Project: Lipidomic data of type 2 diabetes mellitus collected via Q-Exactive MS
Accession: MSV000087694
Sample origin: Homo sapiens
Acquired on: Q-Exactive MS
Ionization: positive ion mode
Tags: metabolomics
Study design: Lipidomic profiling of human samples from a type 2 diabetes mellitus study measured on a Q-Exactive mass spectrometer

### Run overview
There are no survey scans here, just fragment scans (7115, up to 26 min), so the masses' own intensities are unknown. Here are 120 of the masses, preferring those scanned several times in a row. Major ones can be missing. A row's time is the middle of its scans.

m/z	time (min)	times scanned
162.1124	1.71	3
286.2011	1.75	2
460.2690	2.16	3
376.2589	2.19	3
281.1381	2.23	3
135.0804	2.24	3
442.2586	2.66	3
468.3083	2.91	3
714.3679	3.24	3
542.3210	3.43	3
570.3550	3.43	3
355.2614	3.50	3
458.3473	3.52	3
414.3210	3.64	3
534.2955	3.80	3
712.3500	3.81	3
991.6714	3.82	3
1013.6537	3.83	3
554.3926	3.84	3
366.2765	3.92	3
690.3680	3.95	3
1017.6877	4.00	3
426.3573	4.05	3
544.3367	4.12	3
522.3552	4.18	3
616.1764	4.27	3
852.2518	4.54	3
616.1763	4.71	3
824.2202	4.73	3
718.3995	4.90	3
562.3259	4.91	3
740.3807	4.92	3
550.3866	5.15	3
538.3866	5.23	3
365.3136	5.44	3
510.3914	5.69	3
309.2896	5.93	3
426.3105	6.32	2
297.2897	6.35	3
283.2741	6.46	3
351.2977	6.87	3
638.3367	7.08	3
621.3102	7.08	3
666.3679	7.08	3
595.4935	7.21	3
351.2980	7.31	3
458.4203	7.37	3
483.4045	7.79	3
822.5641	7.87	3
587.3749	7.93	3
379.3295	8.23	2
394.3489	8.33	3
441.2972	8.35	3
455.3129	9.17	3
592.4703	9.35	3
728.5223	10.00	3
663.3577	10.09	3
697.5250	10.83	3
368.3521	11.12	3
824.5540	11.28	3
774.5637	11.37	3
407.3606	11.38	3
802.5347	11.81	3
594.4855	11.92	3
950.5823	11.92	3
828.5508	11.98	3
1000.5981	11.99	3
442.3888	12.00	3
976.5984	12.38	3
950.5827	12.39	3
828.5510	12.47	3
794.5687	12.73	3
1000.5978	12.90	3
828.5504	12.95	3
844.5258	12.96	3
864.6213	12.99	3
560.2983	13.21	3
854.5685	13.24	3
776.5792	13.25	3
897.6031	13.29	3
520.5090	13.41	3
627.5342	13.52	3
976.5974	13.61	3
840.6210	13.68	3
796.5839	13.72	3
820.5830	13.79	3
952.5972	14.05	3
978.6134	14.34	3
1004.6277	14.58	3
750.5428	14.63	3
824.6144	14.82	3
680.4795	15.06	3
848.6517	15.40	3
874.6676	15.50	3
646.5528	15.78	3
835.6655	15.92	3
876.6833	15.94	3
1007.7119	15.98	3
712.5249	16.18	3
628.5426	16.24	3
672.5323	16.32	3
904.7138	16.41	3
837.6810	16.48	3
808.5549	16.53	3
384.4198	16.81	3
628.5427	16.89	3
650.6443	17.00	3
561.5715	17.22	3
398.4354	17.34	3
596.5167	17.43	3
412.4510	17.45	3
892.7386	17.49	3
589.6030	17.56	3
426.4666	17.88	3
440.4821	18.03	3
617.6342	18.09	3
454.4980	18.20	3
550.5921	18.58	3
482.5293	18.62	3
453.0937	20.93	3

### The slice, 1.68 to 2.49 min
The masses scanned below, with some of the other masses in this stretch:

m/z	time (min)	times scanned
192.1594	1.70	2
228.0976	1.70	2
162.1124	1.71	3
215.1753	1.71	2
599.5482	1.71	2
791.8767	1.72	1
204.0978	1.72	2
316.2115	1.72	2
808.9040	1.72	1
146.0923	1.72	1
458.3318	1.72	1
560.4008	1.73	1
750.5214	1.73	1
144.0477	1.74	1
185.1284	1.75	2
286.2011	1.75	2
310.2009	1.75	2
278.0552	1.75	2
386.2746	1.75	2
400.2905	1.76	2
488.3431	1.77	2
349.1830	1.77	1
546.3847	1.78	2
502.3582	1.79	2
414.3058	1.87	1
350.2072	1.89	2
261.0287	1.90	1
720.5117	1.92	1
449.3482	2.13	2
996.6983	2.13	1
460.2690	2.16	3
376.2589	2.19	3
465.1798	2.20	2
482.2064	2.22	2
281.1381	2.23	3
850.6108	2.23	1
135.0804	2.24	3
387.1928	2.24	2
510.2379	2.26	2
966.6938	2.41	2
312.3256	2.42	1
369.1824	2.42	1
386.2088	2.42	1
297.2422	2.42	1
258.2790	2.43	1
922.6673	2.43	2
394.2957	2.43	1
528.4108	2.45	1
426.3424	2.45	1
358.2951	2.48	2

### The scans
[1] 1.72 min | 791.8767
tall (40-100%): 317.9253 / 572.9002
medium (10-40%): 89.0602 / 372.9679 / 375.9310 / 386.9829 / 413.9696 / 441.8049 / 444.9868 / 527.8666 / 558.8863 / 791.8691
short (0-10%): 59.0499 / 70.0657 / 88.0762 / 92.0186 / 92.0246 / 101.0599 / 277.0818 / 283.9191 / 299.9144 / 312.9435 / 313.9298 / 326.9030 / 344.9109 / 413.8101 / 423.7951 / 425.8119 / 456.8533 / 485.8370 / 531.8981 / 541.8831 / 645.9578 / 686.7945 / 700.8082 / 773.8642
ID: [M+H]+ of C18H24I3N3O8. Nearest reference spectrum iopromide, COCC(=O)Nc1c(I)c(C(=O)NCC(O)CO)c(I)c(C(=O)N(C)CC(O)CO)c1I; the fit is partial, so an isomer is as likely.

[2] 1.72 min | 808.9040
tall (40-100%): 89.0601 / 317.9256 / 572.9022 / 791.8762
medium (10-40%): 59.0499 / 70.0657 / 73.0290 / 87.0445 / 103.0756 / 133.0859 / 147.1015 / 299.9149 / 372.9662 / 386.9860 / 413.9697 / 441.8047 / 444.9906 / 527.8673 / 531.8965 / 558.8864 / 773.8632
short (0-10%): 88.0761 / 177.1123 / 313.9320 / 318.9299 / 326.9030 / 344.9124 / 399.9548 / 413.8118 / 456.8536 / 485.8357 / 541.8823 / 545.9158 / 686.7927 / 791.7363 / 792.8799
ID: Elutes with scan 1, and together they fit one molecule, C18H24I3N3O8, as [M+H]+ there and [M+NH4]+ here. From this scan alone: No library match. No formula scored well. Fragments with one fitting formula: 147.1015 C7H15O3+, 133.0859 C6H13O3+, 103.0756 C5H11O2+, 89.0601 C4H9O2+, 88.0761 C4H10NO+, 87.0445 C4H7O2+, 73.0290 C3H5O2+, 70.0657 C4H8N+. Often a marker: 133.0859 (polyethylene glycol unit), 89.0601 (polyethylene glycol unit); isomers are possible.

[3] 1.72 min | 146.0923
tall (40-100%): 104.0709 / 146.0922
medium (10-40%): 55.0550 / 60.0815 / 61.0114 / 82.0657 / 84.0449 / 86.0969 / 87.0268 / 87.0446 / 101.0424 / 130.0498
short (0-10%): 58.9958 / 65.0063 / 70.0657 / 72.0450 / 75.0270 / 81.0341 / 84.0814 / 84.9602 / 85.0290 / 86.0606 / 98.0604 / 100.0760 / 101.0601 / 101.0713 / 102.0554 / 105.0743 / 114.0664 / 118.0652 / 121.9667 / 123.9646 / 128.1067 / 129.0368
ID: Composition C5H12N3O2+; not identified further. Estimated probability 1.00.
Assigned peaks: 55.0550 C4H7+ | 60.0815 C3H10N+ | 84.0449 C4H6NO+ | 87.0446 C4H7O2+ | 101.0713 C4H9N2O+ | 104.0709 C4H10NO2+ | 146.0922 C5H12N3O2+ precursor

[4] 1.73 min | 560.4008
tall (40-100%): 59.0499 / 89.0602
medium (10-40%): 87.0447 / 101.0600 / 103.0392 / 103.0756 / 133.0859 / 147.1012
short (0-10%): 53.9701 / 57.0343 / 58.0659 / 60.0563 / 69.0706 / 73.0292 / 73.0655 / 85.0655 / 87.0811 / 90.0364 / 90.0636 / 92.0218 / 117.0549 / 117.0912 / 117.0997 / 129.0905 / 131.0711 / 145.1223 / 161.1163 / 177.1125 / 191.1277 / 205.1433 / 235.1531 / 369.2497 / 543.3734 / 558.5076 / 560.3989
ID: Ion C26H58NO11+, likely [M+NH4]+ of C26H54O11; structure open. Estimated probability 0.94.
Assigned peaks: 59.0499 C3H7O+ | 73.0292 C3H5O2+ | 73.0655 C4H9O+ | 87.0447 C4H7O2+ | 89.0602 C4H9O2+ | 101.0600 C5H9O2+ | 103.0392 C4H7O3+ | 103.0756 C5H11O2+ | 117.0549 C5H9O3+ | 117.0912 C6H13O2+ | 133.0859 C6H13O3+ | 147.1012 C7H15O3+ | 177.1125 C8H17O4+ | 191.1277 C9H19O4+ | 205.1433 C10H21O4+ | 543.3734 C26H55O11+ | 560.3989 C26H58NO11+ precursor

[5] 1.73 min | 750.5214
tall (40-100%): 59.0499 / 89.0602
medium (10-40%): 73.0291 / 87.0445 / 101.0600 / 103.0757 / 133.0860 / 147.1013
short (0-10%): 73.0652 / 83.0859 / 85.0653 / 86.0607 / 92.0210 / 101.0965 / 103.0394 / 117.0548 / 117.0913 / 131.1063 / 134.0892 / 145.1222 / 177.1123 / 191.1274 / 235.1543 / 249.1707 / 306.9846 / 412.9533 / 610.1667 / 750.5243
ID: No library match. No formula scored well. Fragments with one fitting formula: 133.0860 C6H13O3+, 103.0757 C5H11O2+, 103.0394 C4H7O3+, 101.0600 C5H9O2+, 89.0602 C4H9O2+, 87.0445 C4H7O2+, 73.0291 C3H5O2+. Often a marker: 133.0860 (polyethylene glycol unit), 89.0602 (polyethylene glycol unit); isomers are possible.

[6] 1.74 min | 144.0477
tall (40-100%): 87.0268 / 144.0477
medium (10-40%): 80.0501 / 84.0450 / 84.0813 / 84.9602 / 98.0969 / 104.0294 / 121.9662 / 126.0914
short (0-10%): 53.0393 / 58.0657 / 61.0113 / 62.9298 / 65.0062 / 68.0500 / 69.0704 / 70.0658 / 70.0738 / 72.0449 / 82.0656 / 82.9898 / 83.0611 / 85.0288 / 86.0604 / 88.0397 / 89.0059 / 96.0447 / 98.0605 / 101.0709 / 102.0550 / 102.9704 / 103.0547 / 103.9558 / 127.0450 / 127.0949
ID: Composition C6H10NOS+; not identified further. Estimated probability 0.95.
Candidates for C6H9NOS [M+H]+, with the chance of each: 5-methylsulfinylpent-4-enenitrile, C[S+]([O-])C=CCCC#N, p=38% | not listed, p=62%
Assigned peaks: 53.0393 C4H5+ | 58.0657 C3H8N+ | 65.0062 CH5OS+ | 69.0704 C5H9+ | 72.0449 C3H6NO+ | 80.0501 C5H6N+ | 84.0450 C4H6NO+ | 84.0813 C5H10N+ | 86.0604 C4H8NO+ | 87.0268 C4H7S+ | 89.0059 C3H5OS+ | 96.0447 C5H6NO+ | 98.0605 C5H8NO+ | 144.0477 C6H10NOS+ precursor

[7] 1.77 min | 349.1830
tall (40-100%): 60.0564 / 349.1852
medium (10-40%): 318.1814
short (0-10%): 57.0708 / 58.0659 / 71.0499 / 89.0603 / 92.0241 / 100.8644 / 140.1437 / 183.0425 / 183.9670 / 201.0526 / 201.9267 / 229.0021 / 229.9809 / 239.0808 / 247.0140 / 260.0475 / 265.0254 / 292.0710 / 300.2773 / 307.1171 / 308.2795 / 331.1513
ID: Best structure, with high confidence: heptaethylene glycol, OCCOCCOCCOCCOCCOCCOCCO (C14H30O8, [M+Na]+). This ion alone may not settle the call. Estimated probability 0.92.
Assigned peaks: 57.0708 C4H9+ | 349.1852 C14H30NaO8+ precursor

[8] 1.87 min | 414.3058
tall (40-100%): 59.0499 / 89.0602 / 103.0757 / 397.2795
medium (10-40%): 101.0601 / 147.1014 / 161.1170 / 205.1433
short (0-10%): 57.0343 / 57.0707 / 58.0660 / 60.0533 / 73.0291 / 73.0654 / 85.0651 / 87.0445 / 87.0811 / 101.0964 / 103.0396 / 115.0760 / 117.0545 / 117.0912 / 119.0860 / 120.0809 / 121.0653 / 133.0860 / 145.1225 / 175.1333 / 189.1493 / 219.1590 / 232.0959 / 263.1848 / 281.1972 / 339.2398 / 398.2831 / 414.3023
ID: Ion C19H44NO8+, likely [M+NH4]+ of C19H40O8; structure open. Estimated probability 0.94. Likely class: Organooxygen compounds.
Candidates for C19H40O8 [M+NH4]+, with the chance of each: CC(CO)OCC(C)OCC(C)OCC(C)OCC(C)OCCOCCO (in silico), p=8% | CC(O)COC(C)COC(C)COC(C)COC(C)COCCOCCO (in silico), p=3% | not listed, p=89%
Assigned peaks: 59.0499 C3H7O+ | 73.0654 C4H9O+ | 87.0445 C4H7O2+ | 89.0602 C4H9O2+ | 101.0601 C5H9O2+ | 101.0964 C6H13O+ | 103.0757 C5H11O2+ | 117.0912 C6H13O2+ | 133.0860 C6H13O3+ | 147.1014 C7H15O3+ | 161.1170 C8H17O3+ | 205.1433 C10H21O4+ | 219.1590 C11H23O4+ | 397.2795 C19H41O8+ | 414.3023 C19H44NO8+ precursor

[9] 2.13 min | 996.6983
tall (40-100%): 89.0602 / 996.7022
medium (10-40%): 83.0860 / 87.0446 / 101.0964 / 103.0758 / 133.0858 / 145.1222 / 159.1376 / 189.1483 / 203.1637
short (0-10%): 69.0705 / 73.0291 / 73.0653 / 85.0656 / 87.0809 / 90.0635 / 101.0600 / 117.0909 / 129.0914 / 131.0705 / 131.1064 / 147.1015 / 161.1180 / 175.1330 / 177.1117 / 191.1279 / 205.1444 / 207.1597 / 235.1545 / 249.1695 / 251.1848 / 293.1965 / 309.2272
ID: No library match. No formula scored well. Fragments with one fitting formula: 147.1015 C7H15O3+, 145.1222 C8H17O2+, 133.0858 C6H13O3+, 103.0758 C5H11O2+, 101.0964 C6H13O+, 101.0600 C5H9O2+, 89.0602 C4H9O2+, 87.0809 C5H11O+, 87.0446 C4H7O2+, 83.0860 C6H11+, 73.0291 C3H5O2+. Often a marker: 133.0858 (polyethylene glycol unit), 89.0602 (polyethylene glycol unit); isomers are possible.

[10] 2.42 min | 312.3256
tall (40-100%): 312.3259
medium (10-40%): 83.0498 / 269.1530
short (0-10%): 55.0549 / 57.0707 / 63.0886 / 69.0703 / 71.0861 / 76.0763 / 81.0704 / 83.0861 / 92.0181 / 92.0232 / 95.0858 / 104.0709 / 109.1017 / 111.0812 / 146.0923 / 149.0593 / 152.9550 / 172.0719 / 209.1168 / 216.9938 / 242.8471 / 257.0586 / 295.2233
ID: Best ion formula, uncertain: C20H42NO+. A better scan would help confirm this. Estimated probability 0.78.
Assigned peaks: 55.0549 C4H7+ | 57.0707 C4H9+ | 69.0703 C5H9+ | 71.0861 C5H11+ | 81.0704 C6H9+ | 83.0498 C5H7O+ | 83.0861 C6H11+ | 95.0858 C7H11+ | 109.1017 C8H13+ | 111.0812 C7H11O+ | 312.3259 C20H42NO+ precursor

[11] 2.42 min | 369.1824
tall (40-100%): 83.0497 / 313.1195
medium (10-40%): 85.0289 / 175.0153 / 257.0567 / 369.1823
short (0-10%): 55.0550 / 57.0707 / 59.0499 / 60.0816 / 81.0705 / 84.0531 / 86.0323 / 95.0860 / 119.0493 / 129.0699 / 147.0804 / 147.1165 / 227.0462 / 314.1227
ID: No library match. No formula scored well. Fragments with one fitting formula: 85.0289 C4H5O2+, 83.0497 C5H7O+. Often a marker: 85.0289 (the acylcarnitine marker); isomers are possible.

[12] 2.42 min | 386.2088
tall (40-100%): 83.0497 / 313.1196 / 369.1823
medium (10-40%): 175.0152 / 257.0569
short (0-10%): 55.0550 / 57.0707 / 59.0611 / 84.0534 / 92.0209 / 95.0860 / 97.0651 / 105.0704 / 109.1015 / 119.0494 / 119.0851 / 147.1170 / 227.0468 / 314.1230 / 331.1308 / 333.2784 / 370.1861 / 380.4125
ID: Best ion formula, uncertain: C19H33NO5P+. Estimated probability 0.64.
Assigned peaks: 55.0550 C4H7+ | 57.0707 C4H9+ | 83.0497 C5H7O+ | 105.0704 C8H9+ | 119.0494 C8H7O+ | 175.0152 C6H8O4P+ | 227.0468 C10H12O4P+ | 369.1823 C19H30O5P+

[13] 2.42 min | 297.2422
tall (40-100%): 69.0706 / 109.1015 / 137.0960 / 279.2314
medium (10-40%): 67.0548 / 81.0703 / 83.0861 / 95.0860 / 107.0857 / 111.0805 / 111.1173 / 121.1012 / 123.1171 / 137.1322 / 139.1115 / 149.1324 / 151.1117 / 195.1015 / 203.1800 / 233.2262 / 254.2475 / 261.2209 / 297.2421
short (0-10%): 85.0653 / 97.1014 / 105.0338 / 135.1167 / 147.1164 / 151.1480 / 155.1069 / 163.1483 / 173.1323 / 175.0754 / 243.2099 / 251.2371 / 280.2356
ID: Composition C18H33O3+; not identified further. Estimated probability 1.00.
Assigned peaks: 67.0548 C5H7+ | 69.0706 C5H9+ | 81.0703 C6H9+ | 83.0861 C6H11+ | 85.0653 C5H9O+ | 95.0860 C7H11+ | 97.1014 C7H13+ | 105.0338 C7H5O+ | 107.0857 C8H11+ | 109.1015 C8H13+ | 111.0805 C7H11O+ | 111.1173 C8H15+ | 121.1012 C9H13+ | 123.1171 C9H15+ | 135.1167 C10H15+ | 137.0960 C9H13O+ | 137.1322 C10H17+ | 139.1115 C9H15O+ | 147.1164 C11H15+ | 149.1324 C11H17+ | 151.1117 C10H15O+ | 151.1480 C11H19+ | 155.1069 C9H15O2+ | 163.1483 C12H19+ | 203.1800 C15H23+ | 233.2262 C17H29+ | 251.2371 C17H31O+ | 297.2421 C18H33O3+ precursor

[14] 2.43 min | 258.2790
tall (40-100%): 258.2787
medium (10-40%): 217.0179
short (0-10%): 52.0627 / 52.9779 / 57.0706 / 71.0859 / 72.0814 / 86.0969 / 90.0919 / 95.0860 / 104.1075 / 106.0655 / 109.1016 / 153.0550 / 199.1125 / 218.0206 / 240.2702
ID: Best ion formula, uncertain: C16H36NO+.

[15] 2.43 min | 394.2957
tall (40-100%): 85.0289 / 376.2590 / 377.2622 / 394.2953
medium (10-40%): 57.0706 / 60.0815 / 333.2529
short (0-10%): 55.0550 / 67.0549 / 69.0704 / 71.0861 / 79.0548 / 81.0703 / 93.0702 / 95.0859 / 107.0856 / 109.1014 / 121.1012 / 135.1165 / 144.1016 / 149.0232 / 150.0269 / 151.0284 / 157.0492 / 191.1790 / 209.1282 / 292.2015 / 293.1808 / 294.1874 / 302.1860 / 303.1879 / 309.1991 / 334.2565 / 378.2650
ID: Best ion formula, uncertain: C23H40NO4+.

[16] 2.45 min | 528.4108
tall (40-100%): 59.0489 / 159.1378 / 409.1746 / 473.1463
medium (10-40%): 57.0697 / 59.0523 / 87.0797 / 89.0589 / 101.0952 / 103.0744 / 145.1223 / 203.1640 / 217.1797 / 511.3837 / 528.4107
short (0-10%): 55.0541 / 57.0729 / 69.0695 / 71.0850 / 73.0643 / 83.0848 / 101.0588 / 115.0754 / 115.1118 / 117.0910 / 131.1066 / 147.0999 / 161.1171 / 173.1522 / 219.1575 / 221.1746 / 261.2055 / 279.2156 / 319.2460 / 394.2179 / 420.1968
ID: Best ion formula, uncertain: C26H58NO9+. The call may need more than this one scan. Estimated probability 0.53.
Assigned peaks: 55.0541 C4H7+ | 57.0697 C4H9+ | 59.0489 C3H7O+ | 83.0848 C6H11+ | 87.0797 C5H11O+ | 89.0589 C4H9O2+ | 115.1118 C7H15O+ | 131.1066 C7H15O2+ | 145.1223 C8H17O2+ | 159.1378 C9H19O2+ | 203.1640 C11H23O3+ | 217.1797 C12H25O3+ | 511.3837 C26H55O9+ | 528.4107 C26H58NO9+ precursor

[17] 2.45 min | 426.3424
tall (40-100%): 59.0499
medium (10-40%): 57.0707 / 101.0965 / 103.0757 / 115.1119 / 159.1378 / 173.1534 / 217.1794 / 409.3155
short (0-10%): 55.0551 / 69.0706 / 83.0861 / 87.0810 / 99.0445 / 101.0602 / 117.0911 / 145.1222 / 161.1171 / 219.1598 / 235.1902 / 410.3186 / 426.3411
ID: Ion C21H48NO7+, likely [M+NH4]+ of C21H44O7; structure open. Estimated probability 0.85.
Assigned peaks: 57.0707 C4H9+ | 59.0499 C3H7O+ | 87.0810 C5H11O+ | 99.0445 C5H7O2+ | 101.0965 C6H13O+ | 103.0757 C5H11O2+ | 115.1119 C7H15O+ | 117.0911 C6H13O2+ | 159.1378 C9H19O2+ | 161.1171 C8H17O3+ | 173.1534 C10H21O2+ | 217.1794 C12H25O3+ | 426.3411 C21H48NO7+ precursor

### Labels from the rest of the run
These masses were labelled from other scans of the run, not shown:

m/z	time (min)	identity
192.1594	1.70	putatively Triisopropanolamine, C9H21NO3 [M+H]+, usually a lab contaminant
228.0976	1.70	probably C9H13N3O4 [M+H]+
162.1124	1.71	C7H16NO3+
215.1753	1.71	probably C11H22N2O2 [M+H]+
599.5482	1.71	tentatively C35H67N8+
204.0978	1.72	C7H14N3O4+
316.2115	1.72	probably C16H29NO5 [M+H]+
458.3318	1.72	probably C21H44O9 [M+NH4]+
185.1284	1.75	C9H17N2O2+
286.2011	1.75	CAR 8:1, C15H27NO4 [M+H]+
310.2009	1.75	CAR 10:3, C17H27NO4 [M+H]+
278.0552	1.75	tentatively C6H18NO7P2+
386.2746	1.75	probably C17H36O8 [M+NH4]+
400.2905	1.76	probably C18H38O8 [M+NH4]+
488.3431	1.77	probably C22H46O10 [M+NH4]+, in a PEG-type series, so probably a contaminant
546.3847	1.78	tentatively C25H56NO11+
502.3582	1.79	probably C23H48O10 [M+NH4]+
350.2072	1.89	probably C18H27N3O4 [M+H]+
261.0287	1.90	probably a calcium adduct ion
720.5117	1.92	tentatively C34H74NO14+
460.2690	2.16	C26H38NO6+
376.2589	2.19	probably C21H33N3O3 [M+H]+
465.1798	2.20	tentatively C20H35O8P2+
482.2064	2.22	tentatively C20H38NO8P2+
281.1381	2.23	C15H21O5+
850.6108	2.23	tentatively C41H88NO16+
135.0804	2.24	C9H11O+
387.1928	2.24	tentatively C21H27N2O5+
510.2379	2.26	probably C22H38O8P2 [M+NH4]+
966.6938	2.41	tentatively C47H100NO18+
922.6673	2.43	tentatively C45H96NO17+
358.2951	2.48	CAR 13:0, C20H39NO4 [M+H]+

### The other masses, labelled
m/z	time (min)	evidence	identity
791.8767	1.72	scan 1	tentatively iopromide or an isomer, C18H24I3N3O8 [M+H]+
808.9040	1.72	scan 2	no label
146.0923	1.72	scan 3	C5H12N3O2+
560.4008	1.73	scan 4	probably C26H54O11 [M+NH4]+
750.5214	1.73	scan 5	no label
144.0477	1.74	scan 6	C6H10NOS+
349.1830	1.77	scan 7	likely heptaethylene glycol, C14H30O8 [M+Na]+, usually a lab contaminant
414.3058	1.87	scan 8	probably C19H40O8 [M+NH4]+
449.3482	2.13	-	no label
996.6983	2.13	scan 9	no label
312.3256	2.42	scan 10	tentatively C20H42NO+
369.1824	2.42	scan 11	no label
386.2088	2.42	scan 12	tentatively C19H33NO5P+
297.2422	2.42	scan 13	C18H33O3+
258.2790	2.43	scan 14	tentatively C16H36NO+
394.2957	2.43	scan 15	tentatively C23H40NO4+
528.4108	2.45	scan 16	tentatively C26H58NO9+
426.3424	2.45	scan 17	probably C21H44O7 [M+NH4]+